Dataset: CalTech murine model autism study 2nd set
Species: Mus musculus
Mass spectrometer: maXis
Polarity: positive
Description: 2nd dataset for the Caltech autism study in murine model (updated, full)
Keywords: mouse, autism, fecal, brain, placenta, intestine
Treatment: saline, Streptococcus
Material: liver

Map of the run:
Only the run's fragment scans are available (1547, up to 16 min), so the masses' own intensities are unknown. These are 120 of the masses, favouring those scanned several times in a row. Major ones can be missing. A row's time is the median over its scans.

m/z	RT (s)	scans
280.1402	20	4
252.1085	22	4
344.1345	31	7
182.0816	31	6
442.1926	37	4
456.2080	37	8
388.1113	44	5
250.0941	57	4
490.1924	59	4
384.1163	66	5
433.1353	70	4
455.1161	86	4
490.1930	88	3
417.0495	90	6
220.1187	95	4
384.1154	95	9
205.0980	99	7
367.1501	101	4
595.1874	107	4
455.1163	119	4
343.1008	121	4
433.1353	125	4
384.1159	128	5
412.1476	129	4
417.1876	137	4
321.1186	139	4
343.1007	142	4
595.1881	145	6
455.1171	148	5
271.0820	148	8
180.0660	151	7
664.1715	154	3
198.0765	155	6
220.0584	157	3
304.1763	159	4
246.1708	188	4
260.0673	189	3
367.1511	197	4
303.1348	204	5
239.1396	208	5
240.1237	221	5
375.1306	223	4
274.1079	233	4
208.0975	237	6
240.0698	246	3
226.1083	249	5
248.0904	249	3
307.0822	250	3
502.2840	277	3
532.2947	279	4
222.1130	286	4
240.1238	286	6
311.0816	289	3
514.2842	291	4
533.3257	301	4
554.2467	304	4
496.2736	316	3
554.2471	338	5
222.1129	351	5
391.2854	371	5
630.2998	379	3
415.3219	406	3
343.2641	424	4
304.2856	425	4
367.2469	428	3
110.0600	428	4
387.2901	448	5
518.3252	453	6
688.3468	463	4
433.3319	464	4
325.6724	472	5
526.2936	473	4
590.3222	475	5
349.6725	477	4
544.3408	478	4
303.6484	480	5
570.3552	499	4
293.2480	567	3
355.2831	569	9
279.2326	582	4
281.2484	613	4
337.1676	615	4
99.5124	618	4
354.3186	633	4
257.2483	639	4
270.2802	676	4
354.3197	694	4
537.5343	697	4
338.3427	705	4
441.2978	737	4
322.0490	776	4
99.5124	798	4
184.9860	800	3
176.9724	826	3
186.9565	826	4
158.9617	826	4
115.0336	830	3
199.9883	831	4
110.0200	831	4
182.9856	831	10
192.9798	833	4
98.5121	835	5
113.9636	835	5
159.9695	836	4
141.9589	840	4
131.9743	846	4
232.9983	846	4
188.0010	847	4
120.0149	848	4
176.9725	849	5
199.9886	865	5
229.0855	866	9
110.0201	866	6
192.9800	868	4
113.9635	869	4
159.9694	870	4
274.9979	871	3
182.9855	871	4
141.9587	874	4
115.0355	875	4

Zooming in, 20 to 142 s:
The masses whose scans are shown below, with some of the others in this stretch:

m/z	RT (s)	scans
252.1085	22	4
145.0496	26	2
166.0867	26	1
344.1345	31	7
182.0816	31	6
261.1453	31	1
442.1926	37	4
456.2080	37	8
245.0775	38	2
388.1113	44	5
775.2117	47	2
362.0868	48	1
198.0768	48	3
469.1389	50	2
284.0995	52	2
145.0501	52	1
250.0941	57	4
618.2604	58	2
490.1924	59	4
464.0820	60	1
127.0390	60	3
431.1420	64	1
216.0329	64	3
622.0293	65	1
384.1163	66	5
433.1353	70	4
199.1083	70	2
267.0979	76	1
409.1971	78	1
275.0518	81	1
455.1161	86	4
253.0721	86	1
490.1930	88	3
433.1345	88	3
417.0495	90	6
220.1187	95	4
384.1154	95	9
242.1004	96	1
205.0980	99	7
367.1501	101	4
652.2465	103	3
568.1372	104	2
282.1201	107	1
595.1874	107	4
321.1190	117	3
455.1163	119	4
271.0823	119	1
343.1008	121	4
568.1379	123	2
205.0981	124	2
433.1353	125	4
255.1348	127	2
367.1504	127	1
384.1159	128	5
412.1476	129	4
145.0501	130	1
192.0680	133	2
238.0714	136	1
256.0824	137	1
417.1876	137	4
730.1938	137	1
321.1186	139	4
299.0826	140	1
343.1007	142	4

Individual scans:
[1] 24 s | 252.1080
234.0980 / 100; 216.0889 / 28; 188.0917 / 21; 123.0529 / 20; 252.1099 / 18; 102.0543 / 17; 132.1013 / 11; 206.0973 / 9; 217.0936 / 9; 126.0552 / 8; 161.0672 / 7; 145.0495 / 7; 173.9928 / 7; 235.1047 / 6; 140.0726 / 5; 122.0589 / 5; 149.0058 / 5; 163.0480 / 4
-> C9H18NO7+; most likely C9H17NO7 as [M+H]+. No structure assigned. Confidence 0.81.
Peak assignments: 102.0543 = C4H8NO2+; 126.0552 = C6H8NO2+; 132.1013 = C6H14NO2+; 145.0495 = C6H9O4+; 188.0917 = C8H14NO4+; 216.0889 = C9H14NO5+; 234.0980 = C9H16NO6+; 252.1099 = C9H18NO7+ (precursor)
Chance of each structure for C9H17NO7 [M+H]+: 0.07 N-(1-deoxy-fructopyranos-1-yl)-alanine betaine, CC(NCC1(O)OCC(O)C(O)C1O)C(=O)O; 0.04 N-(1-Deoxy-1-fructosyl)alanine, CC(NCC1(O)OC(CO)C(O)C1O)C(=O)O; 0.89 not listed

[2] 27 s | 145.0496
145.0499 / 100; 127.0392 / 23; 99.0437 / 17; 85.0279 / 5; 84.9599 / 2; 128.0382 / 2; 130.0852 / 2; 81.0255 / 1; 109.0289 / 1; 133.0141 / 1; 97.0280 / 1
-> The ion is C6H9O4+. Confidence 1.00.
Peak assignments: 85.0279 = C4H5O2+; 97.0280 = C5H5O2+; 99.0437 = C5H7O2+; 109.0289 = C6H5O2+; 127.0392 = C6H7O3+; 145.0499 = C6H9O4+ (precursor)

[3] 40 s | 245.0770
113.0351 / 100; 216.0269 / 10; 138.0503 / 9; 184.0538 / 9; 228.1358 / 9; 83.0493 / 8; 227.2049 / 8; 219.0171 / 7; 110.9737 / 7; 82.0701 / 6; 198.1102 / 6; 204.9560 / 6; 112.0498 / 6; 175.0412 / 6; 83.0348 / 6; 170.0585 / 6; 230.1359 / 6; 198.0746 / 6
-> C9H13N2O6+; most likely C9H12N2O6 as [M+H]+. No structure assigned. Confidence 0.71.
Peak assignments: 83.0493 = C5H7O+; 113.0351 = C4H5N2O2+

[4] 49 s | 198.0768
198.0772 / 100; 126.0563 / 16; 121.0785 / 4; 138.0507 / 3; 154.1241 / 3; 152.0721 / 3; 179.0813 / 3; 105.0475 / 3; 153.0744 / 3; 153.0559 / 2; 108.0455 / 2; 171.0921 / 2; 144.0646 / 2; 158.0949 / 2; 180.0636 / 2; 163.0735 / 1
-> C9H12NO4+; most likely C9H11NO4 as [M+H]+. No structure assigned. Confidence 0.90.
Peak assignments: 108.0455 = C6H6NO+; 126.0563 = C6H8NO2+; 144.0646 = C6H10NO3+; 152.0721 = C8H10NO2+; 153.0559 = C8H9O3+; 198.0772 = C9H12NO4+ (precursor)

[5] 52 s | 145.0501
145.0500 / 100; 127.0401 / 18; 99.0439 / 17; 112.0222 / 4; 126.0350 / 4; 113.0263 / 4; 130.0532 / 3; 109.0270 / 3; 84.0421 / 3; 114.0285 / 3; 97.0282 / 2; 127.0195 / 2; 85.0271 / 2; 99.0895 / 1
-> The ion is C6H9O4+. Confidence 1.00.
Peak assignments: 97.0282 = C5H5O2+; 99.0439 = C5H7O2+; 127.0401 = C6H7O3+; 145.0500 = C6H9O4+ (precursor)

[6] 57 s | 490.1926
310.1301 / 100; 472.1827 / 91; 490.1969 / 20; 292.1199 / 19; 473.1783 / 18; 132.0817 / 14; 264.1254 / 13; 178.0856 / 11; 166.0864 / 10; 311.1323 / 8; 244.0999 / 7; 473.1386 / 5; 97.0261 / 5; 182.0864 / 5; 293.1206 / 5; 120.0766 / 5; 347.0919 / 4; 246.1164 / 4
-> C21H32NO12+; most likely C21H31NO12 as [M+H]+. No structure assigned. Confidence 0.97.
Peak assignments: 132.0817 = C9H10N+; 166.0864 = C9H12NO2+; 178.0856 = C10H12NO2+; 264.1254 = C14H18NO4+; 292.1199 = C15H18NO5+; 310.1301 = C15H20NO6+; 472.1827 = C21H30NO11+; 490.1969 = C21H32NO12+ (precursor)

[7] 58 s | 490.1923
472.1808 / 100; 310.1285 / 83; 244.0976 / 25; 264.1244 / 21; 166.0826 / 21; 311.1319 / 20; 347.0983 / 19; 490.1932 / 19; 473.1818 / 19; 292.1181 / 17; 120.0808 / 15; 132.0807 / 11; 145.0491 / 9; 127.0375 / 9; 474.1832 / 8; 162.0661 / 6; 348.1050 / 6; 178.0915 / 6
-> C21H32NO12+; most likely C21H31NO12 as [M+H]+. No structure assigned. Confidence 0.95.
Peak assignments: 120.0808 = C8H10N+; 132.0807 = C9H10N+; 145.0491 = C6H9O4+; 244.0976 = C14H14NO3+; 264.1244 = C14H18NO4+; 292.1181 = C15H18NO5+; 310.1285 = C15H20NO6+; 347.0983 = C14H19O10+; 472.1808 = C21H30NO11+; 490.1932 = C21H32NO12+ (precursor)

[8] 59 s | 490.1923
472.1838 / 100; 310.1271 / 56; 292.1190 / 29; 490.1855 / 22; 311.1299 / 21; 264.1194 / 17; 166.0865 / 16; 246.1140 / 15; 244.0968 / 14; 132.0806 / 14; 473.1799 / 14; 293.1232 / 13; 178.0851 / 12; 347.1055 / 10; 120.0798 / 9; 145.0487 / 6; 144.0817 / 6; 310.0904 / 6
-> C21H32NO12+; most likely C21H31NO12 as [M+H]+. No structure assigned. Confidence 0.96.
Peak assignments: 120.0798 = C8H10N+; 132.0806 = C9H10N+; 144.0817 = C10H10N+; 145.0487 = C6H9O4+; 166.0865 = C9H12NO2+; 244.0968 = C14H14NO3+; 246.1140 = C14H16NO3+; 292.1190 = C15H18NO5+; 472.1838 = C21H30NO11+

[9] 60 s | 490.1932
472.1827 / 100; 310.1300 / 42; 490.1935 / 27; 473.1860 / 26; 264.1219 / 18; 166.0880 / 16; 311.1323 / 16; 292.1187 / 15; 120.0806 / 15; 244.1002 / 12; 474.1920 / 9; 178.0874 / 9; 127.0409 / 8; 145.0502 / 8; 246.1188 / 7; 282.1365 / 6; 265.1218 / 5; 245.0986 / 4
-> C21H32NO12+; most likely C21H31NO12 as [M+H]+. No structure assigned. Confidence 0.96.
Peak assignments: 120.0806 = C8H10N+; 145.0502 = C6H9O4+; 178.0874 = C10H12NO2+; 245.0986 = C18H13O+; 264.1219 = C14H18NO4+; 265.1218 = C18H17O2+; 292.1187 = C15H18NO5+; 310.1300 = C15H20NO6+; 472.1827 = C21H30NO11+; 490.1935 = C21H32NO12+ (precursor)

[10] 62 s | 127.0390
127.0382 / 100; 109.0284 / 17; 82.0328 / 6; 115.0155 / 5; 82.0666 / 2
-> The ion is C6H7O3+. Confidence 1.00.
Peak assignments: 109.0284 = C6H5O2+; 127.0382 = C6H7O3+ (precursor)

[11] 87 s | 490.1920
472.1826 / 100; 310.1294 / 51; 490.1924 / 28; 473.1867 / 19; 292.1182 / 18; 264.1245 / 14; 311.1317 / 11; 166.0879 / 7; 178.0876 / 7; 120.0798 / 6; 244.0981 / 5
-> C21H32NO12+; most likely C21H31NO12 as [M+H]+. No structure assigned. Confidence 0.99.
Peak assignments: 120.0798 = C8H10N+; 166.0879 = C9H12NO2+; 178.0876 = C10H12NO2+; 244.0981 = C14H14NO3+; 264.1245 = C14H18NO4+; 292.1182 = C15H18NO5+; 310.1294 = C15H20NO6+; 472.1826 = C21H30NO11+; 490.1924 = C21H32NO12+ (precursor)

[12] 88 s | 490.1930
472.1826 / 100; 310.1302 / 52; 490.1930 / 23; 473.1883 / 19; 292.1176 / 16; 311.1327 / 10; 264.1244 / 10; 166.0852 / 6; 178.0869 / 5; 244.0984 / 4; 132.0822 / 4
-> C21H32NO12+; most likely C21H31NO12 as [M+H]+. No structure assigned. Confidence 0.99.
Peak assignments: 132.0822 = C9H10N+; 178.0869 = C10H12NO2+; 244.0984 = C14H14NO3+; 264.1244 = C14H18NO4+; 292.1176 = C15H18NO5+; 310.1302 = C15H20NO6+; 472.1826 = C21H30NO11+; 490.1930 = C21H32NO12+ (precursor)

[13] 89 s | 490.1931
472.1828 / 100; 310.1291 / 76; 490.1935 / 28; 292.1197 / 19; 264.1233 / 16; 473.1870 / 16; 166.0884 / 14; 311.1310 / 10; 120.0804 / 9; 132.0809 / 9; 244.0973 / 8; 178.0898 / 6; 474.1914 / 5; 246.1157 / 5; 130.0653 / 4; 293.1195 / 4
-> C21H32NO12+; most likely C21H31NO12 as [M+H]+. No structure assigned. Confidence 0.98.
Peak assignments: 120.0804 = C8H10N+; 130.0653 = C9H8N+; 132.0809 = C9H10N+; 244.0973 = C14H14NO3+; 264.1233 = C14H18NO4+; 292.1197 = C15H18NO5+; 293.1195 = C19H17O3+; 310.1291 = C15H20NO6+; 472.1828 = C21H30NO11+; 490.1935 = C21H32NO12+ (precursor)

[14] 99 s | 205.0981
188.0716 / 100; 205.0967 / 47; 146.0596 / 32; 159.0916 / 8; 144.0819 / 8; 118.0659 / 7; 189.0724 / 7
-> C11H12N2O2, seen as [M+H]+. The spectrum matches Tryptophan, NC(Cc1c[nH]c2ccccc12)C(=O)O (MSI level 2). Ambiguous: O=C(O)CNCc1c[nH]c2ccccc12 fits too. (Indoles and derivatives).
Peak assignments: 118.0659 = C8H8N+; 144.0819 = C10H10N+; 146.0596 = C9H8NO+; 159.0916 = C10H11N2+; 188.0716 = C11H10NO2+; 205.0967 = C11H13N2O2+ (precursor)

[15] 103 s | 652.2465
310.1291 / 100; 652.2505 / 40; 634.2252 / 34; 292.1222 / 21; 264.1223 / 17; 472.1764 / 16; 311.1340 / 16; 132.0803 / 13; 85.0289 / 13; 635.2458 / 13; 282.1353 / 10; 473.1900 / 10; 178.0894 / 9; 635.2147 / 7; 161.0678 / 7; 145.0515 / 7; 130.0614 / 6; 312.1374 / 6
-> The ion is C27H42NO17+. Confidence 0.91.
Peak assignments: 85.0289 = C4H5O2+; 132.0803 = C9H10N+; 264.1223 = C14H18NO4+; 282.1353 = C14H20NO5+; 310.1291 = C15H20NO6+; 635.2147 = C27H39O17+; 635.2458 = C27H41NO16+•; 652.2505 = C27H42NO17+ (precursor)

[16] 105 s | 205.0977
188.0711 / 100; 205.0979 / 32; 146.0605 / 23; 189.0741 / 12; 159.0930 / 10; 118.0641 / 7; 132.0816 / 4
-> C11H12N2O2, seen as [M+H]+. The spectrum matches Tryptophan, NC(Cc1c[nH]c2ccccc12)C(=O)O (MSI level 2). The isomer O=C(O)CNCc1c[nH]c2ccccc12 fits about as well. Compound class: Indoles and derivatives.
Peak assignments: 118.0641 = C8H8N+; 132.0816 = C9H10N+; 146.0605 = C9H8NO+; 159.0930 = C10H11N2+; 188.0711 = C11H10NO2+; 205.0979 = C11H13N2O2+ (precursor)

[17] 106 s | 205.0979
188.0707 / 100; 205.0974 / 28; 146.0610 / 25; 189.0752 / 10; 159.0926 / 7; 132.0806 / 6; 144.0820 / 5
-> [M+H]+, C11H12N2O2, C(=O)(O)C(N)Cc1c[nH]c2ccccc12, Tryptophan [level 2] Could also be O=C(O)CNCc1c[nH]c2ccccc12. Belongs to Organoheterocyclic compounds / Indoles and derivatives.
Peak assignments: 132.0806 = C9H10N+; 144.0820 = C10H10N+; 146.0610 = C9H8NO+; 159.0926 = C10H11N2+; 188.0707 = C11H10NO2+; 205.0974 = C11H13N2O2+ (precursor)

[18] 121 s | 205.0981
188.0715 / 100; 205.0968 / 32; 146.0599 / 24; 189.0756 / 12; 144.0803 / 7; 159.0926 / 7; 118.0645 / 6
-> [M+H]+, C11H12N2O2, c1cccc2c(CC(N)C(=O)O)c[nH]c12, Tryptophan [level 2] Could also be O=C(O)CNCc1c[nH]c2ccccc12. Compound class: Indoles and derivatives.
Peak assignments: 118.0645 = C8H8N+; 144.0803 = C10H10N+; 146.0599 = C9H8NO+; 159.0926 = C10H11N2+; 188.0715 = C11H10NO2+; 205.0968 = C11H13N2O2+ (precursor)

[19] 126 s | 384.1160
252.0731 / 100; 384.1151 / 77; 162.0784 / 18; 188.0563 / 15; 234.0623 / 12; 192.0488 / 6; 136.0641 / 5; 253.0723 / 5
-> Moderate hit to S-N6-succinyladenosine, n1cnc2c(ncn2C2OC(CO)C(O)C2O)c1NC(CC(=O)O)C(=O)O; C14H17N5O8 as [M+H]+. The formula is firmer than the structure. Compound class: Nucleosides, nucleotides, and analogues / Purine nucleosides.
Peak assignments: 162.0784 = C7H8N5+; 252.0731 = C9H10N5O4+; 384.1151 = C14H18N5O8+ (precursor)

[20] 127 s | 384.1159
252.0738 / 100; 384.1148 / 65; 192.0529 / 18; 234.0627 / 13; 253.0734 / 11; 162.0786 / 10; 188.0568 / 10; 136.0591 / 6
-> C14H17N5O8, [M+H]+: S-N6-succinyladenosine or an isomer (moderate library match). O=C(O)CC(Nc1ncnc2c1ncn2C1OC(CO)C(O)C1O)C(=O)O. (Nucleosides, nucleotides, and analogues > Purine nucleosides).
Peak assignments: 162.0786 = C7H8N5+; 192.0529 = C7H6N5O2+; 252.0738 = C9H10N5O4+; 253.0734 = C13H9N4O2+; 384.1148 = C14H18N5O8+ (precursor)

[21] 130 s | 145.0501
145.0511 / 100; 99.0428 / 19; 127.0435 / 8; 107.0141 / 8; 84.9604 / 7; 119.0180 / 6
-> The ion is C6H9O4+. This scan alone may not settle the call.

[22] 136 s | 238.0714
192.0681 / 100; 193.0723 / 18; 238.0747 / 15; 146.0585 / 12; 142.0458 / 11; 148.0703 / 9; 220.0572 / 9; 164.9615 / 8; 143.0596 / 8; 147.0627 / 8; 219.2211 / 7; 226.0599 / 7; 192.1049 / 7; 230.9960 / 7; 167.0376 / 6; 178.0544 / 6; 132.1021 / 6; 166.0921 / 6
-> Best ion formula, uncertain: C11H12NO5+.

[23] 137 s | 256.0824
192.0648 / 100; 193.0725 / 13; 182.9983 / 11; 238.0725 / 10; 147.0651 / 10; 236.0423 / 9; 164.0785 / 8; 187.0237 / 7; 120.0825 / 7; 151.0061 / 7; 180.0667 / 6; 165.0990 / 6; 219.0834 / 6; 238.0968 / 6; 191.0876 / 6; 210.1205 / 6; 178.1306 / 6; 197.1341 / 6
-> C11H14NO6+; most likely C11H13NO6 as [M+H]+. No structure assigned. Confidence 0.81.
Peak assignments: 147.0651 = C6H11O4+; 180.0667 = C9H10NO3+; 187.0237 = C7H7O6+; 192.0648 = C10H10NO3+; 238.0725 = C11H12NO5+

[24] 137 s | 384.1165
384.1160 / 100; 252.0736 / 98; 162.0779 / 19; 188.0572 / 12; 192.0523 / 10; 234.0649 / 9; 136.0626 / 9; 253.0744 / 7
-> Putatively S-N6-succinyladenosine (C14H17N5O8, [M+H]+): O=C(O)CC(Nc1ncnc2c1ncn2C1OC(CO)C(O)C1O)C(=O)O Stereochemistry is not determined. Class: Nucleosides, nucleotides, and analogues > Purine nucleosides.
Peak assignments: 136.0626 = C5H6N5+ protonated adenine; 162.0779 = C7H8N5+; 192.0523 = C7H6N5O2+; 252.0736 = C9H10N5O4+; 384.1160 = C14H18N5O8+ (precursor)

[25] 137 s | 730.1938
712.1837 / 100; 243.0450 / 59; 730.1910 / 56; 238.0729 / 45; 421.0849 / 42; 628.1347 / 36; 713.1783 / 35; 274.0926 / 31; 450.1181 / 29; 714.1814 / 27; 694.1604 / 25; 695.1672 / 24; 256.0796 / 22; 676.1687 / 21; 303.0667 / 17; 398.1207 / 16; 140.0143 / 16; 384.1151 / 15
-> Formula candidates: C34H36NO17+ 0.25. Mass differences fit H2O to 712.1837.

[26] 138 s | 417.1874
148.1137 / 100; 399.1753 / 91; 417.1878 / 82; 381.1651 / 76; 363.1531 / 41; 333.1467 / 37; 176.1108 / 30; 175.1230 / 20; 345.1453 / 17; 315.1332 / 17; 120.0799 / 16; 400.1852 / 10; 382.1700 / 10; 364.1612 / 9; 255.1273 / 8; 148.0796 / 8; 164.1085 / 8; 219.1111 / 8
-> Mass differences fit H2O to 399.1753, 2 H2O to 381.1651. By mass alone: 164.1085 C10H14NO+.

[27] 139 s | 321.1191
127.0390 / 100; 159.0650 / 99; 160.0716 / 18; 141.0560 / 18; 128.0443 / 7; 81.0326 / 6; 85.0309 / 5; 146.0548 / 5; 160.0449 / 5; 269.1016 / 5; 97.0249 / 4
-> C13H21O9+; most likely C13H20O9 as [M+H]+. No structure assigned. Confidence 0.92.
Peak assignments: 81.0326 = C5H5O+; 127.0390 = C6H7O3+; 141.0560 = C7H9O3+; 159.0650 = C7H11O4+
Chance of each structure for C13H20O9 [M+H]+: 0.16 COC1=CC(=O)OC(C)C1OC1OC(CO)C(O)C(O)C1O (in silico); 0.84 not listed

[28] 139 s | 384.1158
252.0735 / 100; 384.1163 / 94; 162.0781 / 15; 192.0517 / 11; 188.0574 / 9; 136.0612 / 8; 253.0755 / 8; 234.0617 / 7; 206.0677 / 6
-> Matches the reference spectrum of S-N6-succinyladenosine. Formula C14H17N5O8, ion [M+H]+, structure O=C(O)CC(Nc1ncnc2c1ncn2C1OC(CO)C(O)C1O)C(=O)O. (Nucleosides, nucleotides, and analogues > Purine nucleosides).
Peak assignments: 162.0781 = C7H8N5+; 188.0574 = C8H6N5O+; 252.0735 = C9H10N5O4+; 384.1163 = C14H18N5O8+ (precursor)

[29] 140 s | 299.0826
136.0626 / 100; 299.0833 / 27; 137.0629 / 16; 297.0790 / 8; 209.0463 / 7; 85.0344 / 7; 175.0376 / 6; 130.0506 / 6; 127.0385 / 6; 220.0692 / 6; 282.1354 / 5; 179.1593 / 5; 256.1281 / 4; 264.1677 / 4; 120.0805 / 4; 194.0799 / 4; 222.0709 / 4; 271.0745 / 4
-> Formula candidates: C16H12FN2O3+ 0.13. By mass alone: 130.0506 C5H8NO3+.

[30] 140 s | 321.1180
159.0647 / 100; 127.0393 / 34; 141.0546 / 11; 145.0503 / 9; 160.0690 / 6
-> C13H21O9+; most likely C13H20O9 as [M+H]+. No structure assigned. Confidence 0.93.
Peak assignments: 127.0393 = C6H7O3+; 141.0546 = C7H9O3+; 145.0503 = C6H9O4+; 159.0647 = C7H11O4+
Chance of each structure for C13H20O9 [M+H]+: 0.16 COC1=CC(=O)OC(C)C1OC1OC(CO)C(O)C(O)C1O (in silico); 0.84 not listed

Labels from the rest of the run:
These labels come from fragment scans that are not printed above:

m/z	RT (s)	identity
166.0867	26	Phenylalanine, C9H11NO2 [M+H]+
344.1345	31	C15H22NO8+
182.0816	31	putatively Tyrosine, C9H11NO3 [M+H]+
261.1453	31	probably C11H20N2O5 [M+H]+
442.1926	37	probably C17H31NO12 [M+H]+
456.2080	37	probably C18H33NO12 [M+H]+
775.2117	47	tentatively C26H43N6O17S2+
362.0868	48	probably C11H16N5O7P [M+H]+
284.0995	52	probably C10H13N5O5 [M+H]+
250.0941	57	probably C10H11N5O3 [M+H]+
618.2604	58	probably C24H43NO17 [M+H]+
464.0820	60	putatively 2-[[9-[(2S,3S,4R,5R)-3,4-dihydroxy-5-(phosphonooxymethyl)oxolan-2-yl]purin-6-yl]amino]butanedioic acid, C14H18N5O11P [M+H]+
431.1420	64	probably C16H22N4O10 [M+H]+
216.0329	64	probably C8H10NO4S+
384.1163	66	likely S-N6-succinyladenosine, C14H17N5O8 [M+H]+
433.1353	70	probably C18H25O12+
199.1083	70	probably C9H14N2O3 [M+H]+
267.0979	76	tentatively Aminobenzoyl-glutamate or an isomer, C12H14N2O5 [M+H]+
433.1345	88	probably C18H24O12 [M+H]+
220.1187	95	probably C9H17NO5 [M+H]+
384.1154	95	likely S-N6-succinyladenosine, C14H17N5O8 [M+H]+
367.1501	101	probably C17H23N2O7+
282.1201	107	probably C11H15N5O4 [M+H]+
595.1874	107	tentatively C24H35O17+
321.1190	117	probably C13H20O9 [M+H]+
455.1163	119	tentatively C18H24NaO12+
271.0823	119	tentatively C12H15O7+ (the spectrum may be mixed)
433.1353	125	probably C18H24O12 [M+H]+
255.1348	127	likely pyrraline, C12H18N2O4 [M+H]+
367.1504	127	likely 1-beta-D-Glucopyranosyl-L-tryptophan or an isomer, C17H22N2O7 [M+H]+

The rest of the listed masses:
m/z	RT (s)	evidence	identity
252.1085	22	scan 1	probably C9H17NO7 [M+H]+
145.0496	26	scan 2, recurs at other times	C6H9O4+ (perhaps background, or a peak's tail)
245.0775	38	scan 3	probably C9H12N2O6 [M+H]+
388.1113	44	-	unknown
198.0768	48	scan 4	probably C9H11NO4 [M+H]+
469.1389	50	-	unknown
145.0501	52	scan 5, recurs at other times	C6H9O4+ (perhaps background, or a peak's tail)
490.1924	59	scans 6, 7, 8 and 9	probably C21H31NO12 [M+H]+
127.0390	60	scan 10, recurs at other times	C6H7O3+ (perhaps background, or a peak's tail)
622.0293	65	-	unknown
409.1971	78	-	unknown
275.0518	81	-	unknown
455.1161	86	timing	probably [M+Na]+ of the molecule that gives 433.1345 (C18H24O12)
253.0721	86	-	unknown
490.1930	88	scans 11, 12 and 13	probably C21H31NO12 [M+H]+
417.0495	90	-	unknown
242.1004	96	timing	probably [M+Na]+ of the molecule that gives 220.1187 (C9H17NO5)
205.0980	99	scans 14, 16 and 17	putatively Tryptophan or an isomer, C11H12N2O2 [M+H]+
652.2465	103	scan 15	C27H42NO17+
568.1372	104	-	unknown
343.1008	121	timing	probably [M+Na]+ of the molecule that gives 321.1190 (C13H20O9)
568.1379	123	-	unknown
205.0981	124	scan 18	putatively Tryptophan or an isomer, C11H12N2O2 [M+H]+
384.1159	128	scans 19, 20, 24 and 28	putatively S-N6-succinyladenosine, C14H17N5O8 [M+H]+
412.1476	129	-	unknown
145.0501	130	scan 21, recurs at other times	probably C6H9O4+ (perhaps background, or a peak's tail)
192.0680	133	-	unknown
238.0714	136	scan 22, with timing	probably [M+H-H2O]+ of the molecule that gives 256.0824 (C11H13NO6)
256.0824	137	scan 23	probably C11H13NO6 [M+H]+
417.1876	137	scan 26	unknown
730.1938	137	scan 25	unknown
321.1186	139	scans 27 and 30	probably C13H20O9 [M+H]+
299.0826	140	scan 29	unknown
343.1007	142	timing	probably [M+Na]+ of the molecule that gives 321.1186 (C13H20O9)

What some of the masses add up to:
- At 88 s, 2 masses probably come from one molecule, C18H24O12: 433.1345 [M+H]+ and 455.1161 [M+Na]+.
- At 95 s, 2 masses probably come from one molecule, C9H17NO5: 220.1187 [M+H]+ and 242.1004 [M+Na]+.
- At 117 s, 2 masses probably come from one molecule, C13H20O9: 321.1190 [M+H]+ and 343.1008 [M+Na]+.
- At 137 s, 2 masses probably come from one molecule, C11H13NO6: 256.0824 [M+H]+ and 238.0714 [M+H-H2O]+.
- At 139 s, 2 masses probably come from one molecule, C13H20O9: 321.1186 [M+H]+ and 343.1007 [M+Na]+.